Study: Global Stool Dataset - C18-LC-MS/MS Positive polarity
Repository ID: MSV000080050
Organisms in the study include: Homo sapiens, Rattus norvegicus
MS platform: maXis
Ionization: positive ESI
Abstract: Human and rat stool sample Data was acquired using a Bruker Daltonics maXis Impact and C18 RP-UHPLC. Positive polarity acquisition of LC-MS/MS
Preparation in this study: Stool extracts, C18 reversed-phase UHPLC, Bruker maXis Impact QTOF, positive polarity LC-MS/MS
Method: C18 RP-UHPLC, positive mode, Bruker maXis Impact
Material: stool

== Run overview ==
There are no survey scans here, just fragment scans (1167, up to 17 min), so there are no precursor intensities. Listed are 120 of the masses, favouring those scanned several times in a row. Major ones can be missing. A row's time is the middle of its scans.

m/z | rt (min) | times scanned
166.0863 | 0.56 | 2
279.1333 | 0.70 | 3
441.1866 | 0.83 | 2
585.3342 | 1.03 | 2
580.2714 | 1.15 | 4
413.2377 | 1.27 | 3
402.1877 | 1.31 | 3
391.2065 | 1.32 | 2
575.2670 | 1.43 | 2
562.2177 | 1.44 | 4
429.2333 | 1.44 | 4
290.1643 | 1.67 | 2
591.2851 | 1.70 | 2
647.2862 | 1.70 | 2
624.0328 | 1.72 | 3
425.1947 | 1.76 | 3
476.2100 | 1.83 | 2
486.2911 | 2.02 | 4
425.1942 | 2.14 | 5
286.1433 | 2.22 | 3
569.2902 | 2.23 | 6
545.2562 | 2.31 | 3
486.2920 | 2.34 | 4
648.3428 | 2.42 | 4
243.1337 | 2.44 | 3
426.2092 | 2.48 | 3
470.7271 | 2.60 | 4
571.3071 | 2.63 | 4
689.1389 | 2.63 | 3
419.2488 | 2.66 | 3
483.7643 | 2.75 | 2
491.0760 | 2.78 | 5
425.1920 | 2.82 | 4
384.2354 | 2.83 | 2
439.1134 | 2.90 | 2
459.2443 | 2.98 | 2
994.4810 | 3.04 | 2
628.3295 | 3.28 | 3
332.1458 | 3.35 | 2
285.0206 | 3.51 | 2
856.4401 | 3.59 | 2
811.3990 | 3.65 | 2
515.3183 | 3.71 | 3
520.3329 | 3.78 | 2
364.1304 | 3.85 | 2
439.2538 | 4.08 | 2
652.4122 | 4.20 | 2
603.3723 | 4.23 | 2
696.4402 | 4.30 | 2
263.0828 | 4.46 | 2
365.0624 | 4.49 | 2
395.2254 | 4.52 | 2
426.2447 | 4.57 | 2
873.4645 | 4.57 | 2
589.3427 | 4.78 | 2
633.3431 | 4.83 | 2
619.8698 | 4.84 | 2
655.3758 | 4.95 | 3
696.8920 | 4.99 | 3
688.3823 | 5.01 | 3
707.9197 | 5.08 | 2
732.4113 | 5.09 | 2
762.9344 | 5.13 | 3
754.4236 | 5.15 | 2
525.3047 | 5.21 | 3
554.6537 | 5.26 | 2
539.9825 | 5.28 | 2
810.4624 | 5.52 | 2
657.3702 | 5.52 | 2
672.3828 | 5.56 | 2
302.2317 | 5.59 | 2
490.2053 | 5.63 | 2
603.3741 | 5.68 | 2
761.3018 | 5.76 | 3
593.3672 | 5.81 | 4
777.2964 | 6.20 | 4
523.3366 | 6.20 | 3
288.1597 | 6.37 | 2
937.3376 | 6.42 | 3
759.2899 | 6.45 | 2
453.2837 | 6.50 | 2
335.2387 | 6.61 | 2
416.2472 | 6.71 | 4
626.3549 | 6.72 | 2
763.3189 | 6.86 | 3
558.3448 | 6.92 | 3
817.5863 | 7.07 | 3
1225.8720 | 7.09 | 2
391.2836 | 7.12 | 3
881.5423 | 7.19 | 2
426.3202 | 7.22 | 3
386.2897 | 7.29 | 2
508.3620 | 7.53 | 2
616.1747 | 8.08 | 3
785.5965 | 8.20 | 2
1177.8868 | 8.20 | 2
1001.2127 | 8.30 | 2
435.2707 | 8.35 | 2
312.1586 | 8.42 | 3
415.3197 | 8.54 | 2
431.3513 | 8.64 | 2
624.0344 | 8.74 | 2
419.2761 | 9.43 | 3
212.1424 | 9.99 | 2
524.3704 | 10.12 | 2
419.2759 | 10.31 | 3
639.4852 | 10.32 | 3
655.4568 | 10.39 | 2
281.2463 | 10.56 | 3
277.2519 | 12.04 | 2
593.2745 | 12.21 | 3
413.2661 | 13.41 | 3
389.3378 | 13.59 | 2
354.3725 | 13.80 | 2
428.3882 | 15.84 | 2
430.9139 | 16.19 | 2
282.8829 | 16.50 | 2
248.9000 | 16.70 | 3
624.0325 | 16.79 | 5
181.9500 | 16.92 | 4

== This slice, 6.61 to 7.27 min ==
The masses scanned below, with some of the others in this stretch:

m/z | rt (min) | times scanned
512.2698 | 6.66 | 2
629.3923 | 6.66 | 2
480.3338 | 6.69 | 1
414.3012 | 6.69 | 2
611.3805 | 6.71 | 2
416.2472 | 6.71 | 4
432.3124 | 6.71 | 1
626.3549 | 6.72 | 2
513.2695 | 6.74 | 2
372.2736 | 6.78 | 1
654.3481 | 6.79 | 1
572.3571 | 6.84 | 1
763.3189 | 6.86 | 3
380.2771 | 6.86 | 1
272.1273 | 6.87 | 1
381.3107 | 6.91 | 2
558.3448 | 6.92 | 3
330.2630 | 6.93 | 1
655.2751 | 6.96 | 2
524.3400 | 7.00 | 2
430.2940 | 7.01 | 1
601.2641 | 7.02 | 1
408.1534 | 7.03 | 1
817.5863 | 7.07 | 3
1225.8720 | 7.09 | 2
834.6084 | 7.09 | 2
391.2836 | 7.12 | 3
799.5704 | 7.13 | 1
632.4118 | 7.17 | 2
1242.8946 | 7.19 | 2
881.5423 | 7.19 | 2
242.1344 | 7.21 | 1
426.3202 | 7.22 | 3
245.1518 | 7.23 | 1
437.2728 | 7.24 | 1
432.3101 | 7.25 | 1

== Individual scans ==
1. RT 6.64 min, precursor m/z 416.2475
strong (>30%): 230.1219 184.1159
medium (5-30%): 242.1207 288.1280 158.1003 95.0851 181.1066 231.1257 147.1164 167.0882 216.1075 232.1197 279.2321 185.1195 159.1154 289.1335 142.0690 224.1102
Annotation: Best ion formula, uncertain: C21H38NO5S+. This scan alone may not settle the call.

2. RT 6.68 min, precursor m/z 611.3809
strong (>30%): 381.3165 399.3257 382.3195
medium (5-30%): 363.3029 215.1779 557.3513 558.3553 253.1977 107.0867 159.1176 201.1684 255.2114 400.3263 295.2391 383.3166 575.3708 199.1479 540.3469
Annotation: Ion formula C33H55O10+; adduct and structure open. Class: Steroids and steroid derivatives. This scan alone may not settle the call.
Assigned peaks: m/z 199.1479 C15H19+; m/z 215.1779 C16H23+; m/z 255.2114 C19H27+; m/z 381.3165 C27H41O+; m/z 383.3166 C23H43O4+; m/z 399.3257 C27H43O2+; m/z 558.3553 C33H50O7+•

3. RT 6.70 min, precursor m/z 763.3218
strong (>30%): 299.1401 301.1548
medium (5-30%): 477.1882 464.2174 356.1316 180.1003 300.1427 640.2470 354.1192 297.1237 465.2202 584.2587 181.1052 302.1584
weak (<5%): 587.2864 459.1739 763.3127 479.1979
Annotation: Best ion formula, uncertain: C39H47N4O12+. This scan alone may not settle the call.
Assigned peaks: m/z 180.1003 C8H12N4O+•; m/z 297.1237 C17H17N2O3+; m/z 299.1401 C20H17N3+•; m/z 301.1548 C17H21N2O3+; m/z 354.1192 C16H20NO8+; m/z 459.1739 C23H27N2O8+; m/z 464.2174 C26H30N3O5+; m/z 584.2587 C30H38N3O9+; m/z 587.2864 C33H39N4O6+; m/z 640.2470 C32H38N3O11+; m/z 763.3127 C39H47N4O12+ (precursor)

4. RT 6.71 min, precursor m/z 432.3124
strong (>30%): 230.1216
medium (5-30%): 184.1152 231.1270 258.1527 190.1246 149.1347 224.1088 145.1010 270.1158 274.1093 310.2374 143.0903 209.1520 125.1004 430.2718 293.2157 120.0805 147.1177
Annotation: By mass alone: 145.1010 C11H13+, 120.0805 C8H10N+. Candidate ion formulas, none certain: C23H46NO4S+ 0.21.

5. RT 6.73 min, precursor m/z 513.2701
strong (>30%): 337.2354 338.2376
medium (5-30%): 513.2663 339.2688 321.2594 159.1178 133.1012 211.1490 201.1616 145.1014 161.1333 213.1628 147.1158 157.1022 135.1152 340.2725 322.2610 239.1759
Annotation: By mass alone: 147.1158 C11H15+, 145.1014 C11H13+, 133.1012 C10H13+.

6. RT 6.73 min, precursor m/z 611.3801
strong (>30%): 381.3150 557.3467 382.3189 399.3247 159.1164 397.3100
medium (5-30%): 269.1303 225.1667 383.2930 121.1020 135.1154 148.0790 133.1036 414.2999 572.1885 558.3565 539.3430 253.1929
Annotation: Best ion formula, uncertain: C33H55O10+.

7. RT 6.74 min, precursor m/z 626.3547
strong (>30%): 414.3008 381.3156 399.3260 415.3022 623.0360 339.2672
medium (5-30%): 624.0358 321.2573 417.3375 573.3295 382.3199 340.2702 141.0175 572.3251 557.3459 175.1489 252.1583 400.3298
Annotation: C32H52NO11+; most likely C32H51NO11 as [M+H]+. No structure assigned.
Possible structures for C32H51NO11 [M+H]+ (probability): Glycochenodeoxycholic acid 3-glucuronide, CC(CCC(=O)NCC(=O)O)C1CCC2C3C(O)CC4CC(OC5OC(C(=O)O)C(O)C(O)C5O)CCC4(C)C3CCC12C 0.23; CC(CCC(=O)NCC(=O)O)C1CCC2C3CCC4CC(OC5OC(C(=O)O)C(O)C(O)C5O)CCC4(C)C3CC(O)C12C (in silico) 0.13; none of these 0.64
Assigned peaks: m/z 141.0175 C6H5O4+; m/z 252.1583 C14H22NO3+; m/z 321.2573 C24H33+; m/z 339.2672 C24H35O+; m/z 381.3156 C27H41O+; m/z 399.3260 C27H43O2+; m/z 414.3008 C26H40NO3+; m/z 573.3295 C32H47NO8+•

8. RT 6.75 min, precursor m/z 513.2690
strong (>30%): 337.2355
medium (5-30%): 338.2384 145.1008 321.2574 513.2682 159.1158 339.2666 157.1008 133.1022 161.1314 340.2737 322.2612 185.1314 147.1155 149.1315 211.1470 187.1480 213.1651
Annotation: Precursor loses C6H8O6 to 337.2355. By mass alone: 161.1314 C12H17+, 159.1158 C12H15+, 157.1008 C12H13+, 149.1315 C11H17+, 145.1008 C11H13+.

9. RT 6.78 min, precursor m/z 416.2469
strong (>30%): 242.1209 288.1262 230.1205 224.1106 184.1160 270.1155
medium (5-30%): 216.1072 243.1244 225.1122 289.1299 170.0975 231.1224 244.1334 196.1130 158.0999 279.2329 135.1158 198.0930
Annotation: Best ion formula, uncertain: C21H38NO5S+. This scan alone may not settle the call.
Assigned peaks: m/z 135.1158 C10H15+; m/z 158.0999 C8H16NS+; m/z 184.1160 C10H18NS+; m/z 224.1106 C12H18NOS+; m/z 230.1205 C11H20NO2S+; m/z 242.1209 C12H20NO2S+; m/z 270.1155 C13H20NO3S+; m/z 288.1262 C13H22NO4S+

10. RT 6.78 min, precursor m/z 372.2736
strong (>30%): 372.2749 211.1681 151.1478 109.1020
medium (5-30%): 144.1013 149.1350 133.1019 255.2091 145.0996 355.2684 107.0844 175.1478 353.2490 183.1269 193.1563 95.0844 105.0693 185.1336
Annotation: Best ion formula, uncertain: C20H38NO5+.

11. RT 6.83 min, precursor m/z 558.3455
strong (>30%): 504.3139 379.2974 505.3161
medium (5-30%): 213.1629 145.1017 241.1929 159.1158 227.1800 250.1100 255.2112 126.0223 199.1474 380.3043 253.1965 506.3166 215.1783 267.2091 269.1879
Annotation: Tentatively CC(CCCC(C)C1CCC2C3C(O)CC4CC(O)CCC4(C)C3CC(O)C12C)C(=O)NCCS(=O)(=O)O or a related isomer (C29H51NO7S, [M+H]+). Class: Steroids and steroid derivatives.
Possible structures for C29H51NO7S [M+H]+ (probability): CC(CCCC(C)C1CCC2C3C(O)CC4CC(O)CCC4(C)C3CC(O)C12C)C(=O)NCCS(=O)(=O)O 0.27; CC(CCCC(C)C1C(O)CC2C3C(O)CC4CC(O)CCC4(C)C3CCC21C)C(=O)NCCS(=O)(=O)O (in silico) 0.06; CC(CCCC(C)C1CCC2C3C(O)CC4CC(O)CC(O)C4(C)C3CCC12C)C(=O)NCCS(=O)(=O)O 0.05; none of these 0.62
Assigned peaks: m/z 126.0223 C2H8NO3S+; m/z 145.1017 C11H13+; m/z 159.1158 C12H15+; m/z 199.1474 C15H19+; m/z 213.1629 C16H21+; m/z 215.1783 C16H23+; m/z 227.1800 C17H23+; m/z 250.1100 C10H20NO4S+; m/z 255.2112 C19H27+; m/z 267.2091 C20H27+; m/z 269.1879 C19H25O+; m/z 379.2974 C27H39O+; m/z 504.3139 C29H46NO4S+

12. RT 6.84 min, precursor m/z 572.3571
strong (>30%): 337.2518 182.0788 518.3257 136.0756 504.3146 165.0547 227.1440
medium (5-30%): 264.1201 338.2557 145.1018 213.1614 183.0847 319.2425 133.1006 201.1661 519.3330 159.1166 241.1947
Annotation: Formula C33H49NO7, ion [M+H]+. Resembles Tyr-CA (CC(CCC(=O)NC(Cc1ccc(O)cc1)C(=O)O)C1CCC2C3C(O)CC4CC(O)CCC4(C)C3CC(O)C12C) but not peak for peak; possibly an isomer.
Assigned peaks: m/z 133.1006 C10H13+; m/z 136.0756 C8H10NO+; m/z 145.1018 C11H13+; m/z 159.1166 C12H15+; m/z 165.0547 C9H9O3+; m/z 241.1947 C18H25+; m/z 319.2425 C24H31+; m/z 337.2518 C24H33O+; m/z 518.3257 C33H44NO4+

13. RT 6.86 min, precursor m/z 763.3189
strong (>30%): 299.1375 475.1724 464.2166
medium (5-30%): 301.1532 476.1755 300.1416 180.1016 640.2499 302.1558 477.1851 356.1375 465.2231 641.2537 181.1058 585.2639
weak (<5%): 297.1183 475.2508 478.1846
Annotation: Best ion formula, uncertain: C39H47N4O12+.
Assigned peaks: m/z 180.1016 C10H14NO2+; m/z 299.1375 C17H19N2O3+; m/z 301.1532 C17H21N2O3+; m/z 356.1375 C22H18N3O2+; m/z 464.2166 C26H30N3O5+; m/z 465.2231 C23H33N2O8+; m/z 477.1851 C23H29N2O9+; m/z 478.1846 C27H28NO7+; m/z 585.2639 C27H41N2O12+

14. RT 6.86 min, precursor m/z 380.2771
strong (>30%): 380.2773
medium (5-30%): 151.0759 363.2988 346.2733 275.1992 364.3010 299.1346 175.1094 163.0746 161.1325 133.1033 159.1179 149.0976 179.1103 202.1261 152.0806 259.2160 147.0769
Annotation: By mass alone: 161.1325 C12H17+, 151.0759 C9H11O2+.

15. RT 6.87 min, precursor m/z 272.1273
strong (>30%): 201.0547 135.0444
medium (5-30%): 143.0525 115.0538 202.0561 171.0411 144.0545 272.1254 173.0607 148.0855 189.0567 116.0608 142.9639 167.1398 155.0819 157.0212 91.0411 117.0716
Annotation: [M+H]+ of C16H17NO3; best candidate, uncertain: Piperyline, O=C(C=CC=Cc1ccc2c(c1)OCO2)N1CCCC1.
Possible structures for C16H17NO3 [M+H]+ (probability): Piperyline, O=C(C=CC=Cc1ccc2c(c1)OCO2)N1CCCC1 0.56; none of these 0.44
Assigned peaks: m/z 115.0538 C9H7+; m/z 135.0444 C8H7O2+; m/z 201.0547 C12H9O3+; m/z 272.1254 C16H18NO3+ (precursor)

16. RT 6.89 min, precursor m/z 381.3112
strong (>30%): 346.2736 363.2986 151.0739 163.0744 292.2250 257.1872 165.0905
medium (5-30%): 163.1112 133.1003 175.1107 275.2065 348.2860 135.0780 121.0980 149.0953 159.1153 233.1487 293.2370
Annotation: Best ion formula, uncertain: C22H41N2O3+.

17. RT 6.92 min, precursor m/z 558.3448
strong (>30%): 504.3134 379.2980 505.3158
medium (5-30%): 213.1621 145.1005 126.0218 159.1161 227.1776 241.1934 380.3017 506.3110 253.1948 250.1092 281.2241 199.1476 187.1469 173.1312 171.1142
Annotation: Tentatively CC(CCCC(C)C1CCC2C3C(O)CC4CC(O)CCC4(C)C3CC(O)C12C)C(=O)NCCS(=O)(=O)O or a related isomer (C29H51NO7S, [M+H]+).
Possible structures for C29H51NO7S [M+H]+ (probability): CC(CCCC(C)C1CCC2C3C(O)CC4CC(O)CCC4(C)C3CC(O)C12C)C(=O)NCCS(=O)(=O)O 0.27; CC(CCCC(C)C1C(O)CC2C3C(O)CC4CC(O)CCC4(C)C3CCC21C)C(=O)NCCS(=O)(=O)O (in silico) 0.06; CC(CCCC(C)C1CCC2C3C(O)CC4CC(O)CC(O)C4(C)C3CCC12C)C(=O)NCCS(=O)(=O)O 0.05; none of these 0.62
Assigned peaks: m/z 126.0218 C2H8NO3S+; m/z 145.1005 C11H13+; m/z 159.1161 C12H15+; m/z 173.1312 C13H17+; m/z 187.1469 C14H19+; m/z 199.1476 C15H19+; m/z 241.1934 C18H25+; m/z 250.1092 C10H20NO4S+; m/z 253.1948 C19H25+; m/z 379.2980 C27H39O+; m/z 504.3134 C29H46NO4S+; m/z 506.3110 C25H48NO7S+

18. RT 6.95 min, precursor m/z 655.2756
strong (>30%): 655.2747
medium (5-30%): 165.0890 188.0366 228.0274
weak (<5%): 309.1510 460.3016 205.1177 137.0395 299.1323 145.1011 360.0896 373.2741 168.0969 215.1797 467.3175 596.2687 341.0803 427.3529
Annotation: Best ion formula, uncertain: C36H39N4O8+.
Assigned peaks: m/z 145.1011 C11H13+; m/z 165.0890 C8H11N3O+•; m/z 168.0969 C4H14N3O4+; m/z 205.1177 C8H17N2O4+; m/z 215.1797 C16H23+; m/z 655.2747 C36H39N4O8+ (precursor)

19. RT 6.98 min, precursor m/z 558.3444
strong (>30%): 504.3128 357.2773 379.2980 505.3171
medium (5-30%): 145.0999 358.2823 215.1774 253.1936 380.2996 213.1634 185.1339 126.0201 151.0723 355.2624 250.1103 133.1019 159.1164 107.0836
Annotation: C29H52NO7S+; most likely C29H51NO7S as [M+H]+. No structure assigned.
Possible structures for C29H51NO7S [M+H]+ (probability): CC(CCCC(C)C1CCC2C3C(O)CC4CC(O)CCC4(C)C3CC(O)C12C)C(=O)NCCS(=O)(=O)O 0.36; none of these 0.64
Assigned peaks: m/z 145.0999 C11H13+; m/z 159.1164 C12H15+; m/z 213.1634 C16H21+; m/z 250.1103 C10H20NO4S+; m/z 253.1936 C19H25+; m/z 357.2773 C24H37O2+; m/z 379.2980 C27H39O+; m/z 504.3128 C29H46NO4S+

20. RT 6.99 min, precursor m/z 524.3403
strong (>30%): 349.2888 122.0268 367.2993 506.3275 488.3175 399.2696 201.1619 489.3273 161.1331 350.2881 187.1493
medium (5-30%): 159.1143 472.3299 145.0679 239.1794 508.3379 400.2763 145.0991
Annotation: C29H50NO5S+; most likely C29H49NO5S as [M+H]+. No structure assigned.
Assigned peaks: m/z 122.0268 C3H8NO2S+; m/z 145.0679 C7H13OS+; m/z 161.1331 C12H17+; m/z 239.1794 C18H23+; m/z 349.2888 C26H37+; m/z 367.2993 C26H39O+; m/z 399.2696 C26H39OS+; m/z 488.3175 C29H46NO3S+; m/z 489.3273 C29H47NO3S+•; m/z 506.3275 C29H48NO4S+

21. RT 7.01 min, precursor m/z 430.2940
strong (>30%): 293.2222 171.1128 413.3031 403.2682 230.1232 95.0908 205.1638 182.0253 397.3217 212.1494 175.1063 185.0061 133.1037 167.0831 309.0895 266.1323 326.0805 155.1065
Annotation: Best ion formula, uncertain: C26H40NO4+. This scan alone may not settle the call.

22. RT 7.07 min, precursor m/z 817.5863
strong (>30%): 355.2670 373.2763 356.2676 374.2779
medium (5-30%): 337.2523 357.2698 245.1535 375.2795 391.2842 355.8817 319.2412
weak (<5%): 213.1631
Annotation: Ion formula C48H81O10+; adduct and structure open. This scan alone may not settle the call.

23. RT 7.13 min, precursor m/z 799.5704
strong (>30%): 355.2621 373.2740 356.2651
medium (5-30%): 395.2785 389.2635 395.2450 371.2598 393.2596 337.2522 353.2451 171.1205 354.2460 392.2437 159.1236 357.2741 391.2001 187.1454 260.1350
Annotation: Best ion formula, uncertain: C48H79O9+. Another ion of the same compound would help confirm this.
Assigned peaks: m/z 337.2522 C24H33O+; m/z 353.2451 C24H33O2+; m/z 355.2621 C24H35O2+; m/z 373.2740 C24H37O3+; m/z 395.2785 C23H39O5+

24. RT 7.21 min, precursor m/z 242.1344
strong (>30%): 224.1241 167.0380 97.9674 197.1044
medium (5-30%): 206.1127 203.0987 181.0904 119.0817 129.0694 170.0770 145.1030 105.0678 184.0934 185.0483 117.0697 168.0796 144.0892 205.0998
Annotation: Precursor loses H2O to 224.1241, 2 H2O to 206.1127.

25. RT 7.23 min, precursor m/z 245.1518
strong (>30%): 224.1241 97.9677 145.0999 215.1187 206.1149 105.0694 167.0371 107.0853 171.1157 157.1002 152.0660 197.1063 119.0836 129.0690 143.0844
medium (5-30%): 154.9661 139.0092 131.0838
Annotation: Best ion formula, uncertain: C16H21O2+. This scan alone may not settle the call. Much of the strong signal is not assigned to this ion.

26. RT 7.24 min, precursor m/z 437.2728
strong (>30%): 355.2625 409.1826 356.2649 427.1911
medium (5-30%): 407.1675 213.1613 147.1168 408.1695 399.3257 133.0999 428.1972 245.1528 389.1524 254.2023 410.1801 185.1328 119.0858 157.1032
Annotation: By mass alone: 147.1168 C11H15+, 119.0858 C9H11+.

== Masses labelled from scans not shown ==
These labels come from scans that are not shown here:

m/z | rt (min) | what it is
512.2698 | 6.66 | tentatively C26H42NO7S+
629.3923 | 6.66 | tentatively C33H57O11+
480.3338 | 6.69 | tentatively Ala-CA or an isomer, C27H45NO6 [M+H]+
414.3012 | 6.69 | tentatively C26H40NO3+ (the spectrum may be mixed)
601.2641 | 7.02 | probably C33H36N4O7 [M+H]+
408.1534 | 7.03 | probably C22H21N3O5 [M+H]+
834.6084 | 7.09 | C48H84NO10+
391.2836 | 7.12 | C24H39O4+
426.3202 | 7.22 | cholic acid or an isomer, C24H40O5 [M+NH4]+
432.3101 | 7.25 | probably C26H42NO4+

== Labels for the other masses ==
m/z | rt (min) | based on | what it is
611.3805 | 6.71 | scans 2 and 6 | probably C33H55O10+
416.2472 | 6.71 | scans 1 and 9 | tentatively C21H38NO5S+
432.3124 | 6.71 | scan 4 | unknown
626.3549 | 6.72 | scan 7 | probably C32H51NO11 [M+H]+
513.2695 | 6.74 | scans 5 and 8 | unknown
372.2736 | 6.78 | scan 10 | tentatively C20H38NO5+
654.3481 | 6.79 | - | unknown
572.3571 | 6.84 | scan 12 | tentatively Tyr-CA or an isomer, C33H49NO7 [M+H]+
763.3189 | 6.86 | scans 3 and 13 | tentatively C39H47N4O12+
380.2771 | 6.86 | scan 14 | unknown
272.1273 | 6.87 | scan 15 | tentatively Piperyline, C16H17NO3 [M+H]+
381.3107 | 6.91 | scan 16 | tentatively C22H41N2O3+
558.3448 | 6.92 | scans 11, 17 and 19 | tentatively CC(CCCC(C)C1CCC2C3C(O)CC4CC(O)CCC4(C)C3CC(O)C12C)C(=O)NCCS(=O)(=O)O or an isomer, C29H51NO7S [M+H]+
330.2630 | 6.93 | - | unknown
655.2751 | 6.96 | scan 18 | tentatively C36H39N4O8+
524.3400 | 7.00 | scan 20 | probably C29H49NO5S [M+H]+
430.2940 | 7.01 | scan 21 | tentatively C26H40NO4+
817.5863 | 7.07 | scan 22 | probably C48H81O10+
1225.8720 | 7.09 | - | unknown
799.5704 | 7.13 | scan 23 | tentatively C48H79O9+
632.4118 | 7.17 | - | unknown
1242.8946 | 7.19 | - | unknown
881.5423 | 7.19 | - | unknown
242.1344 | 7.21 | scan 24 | unknown
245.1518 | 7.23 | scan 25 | tentatively C16H21O2+ (the spectrum may be mixed)
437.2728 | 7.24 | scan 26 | unknown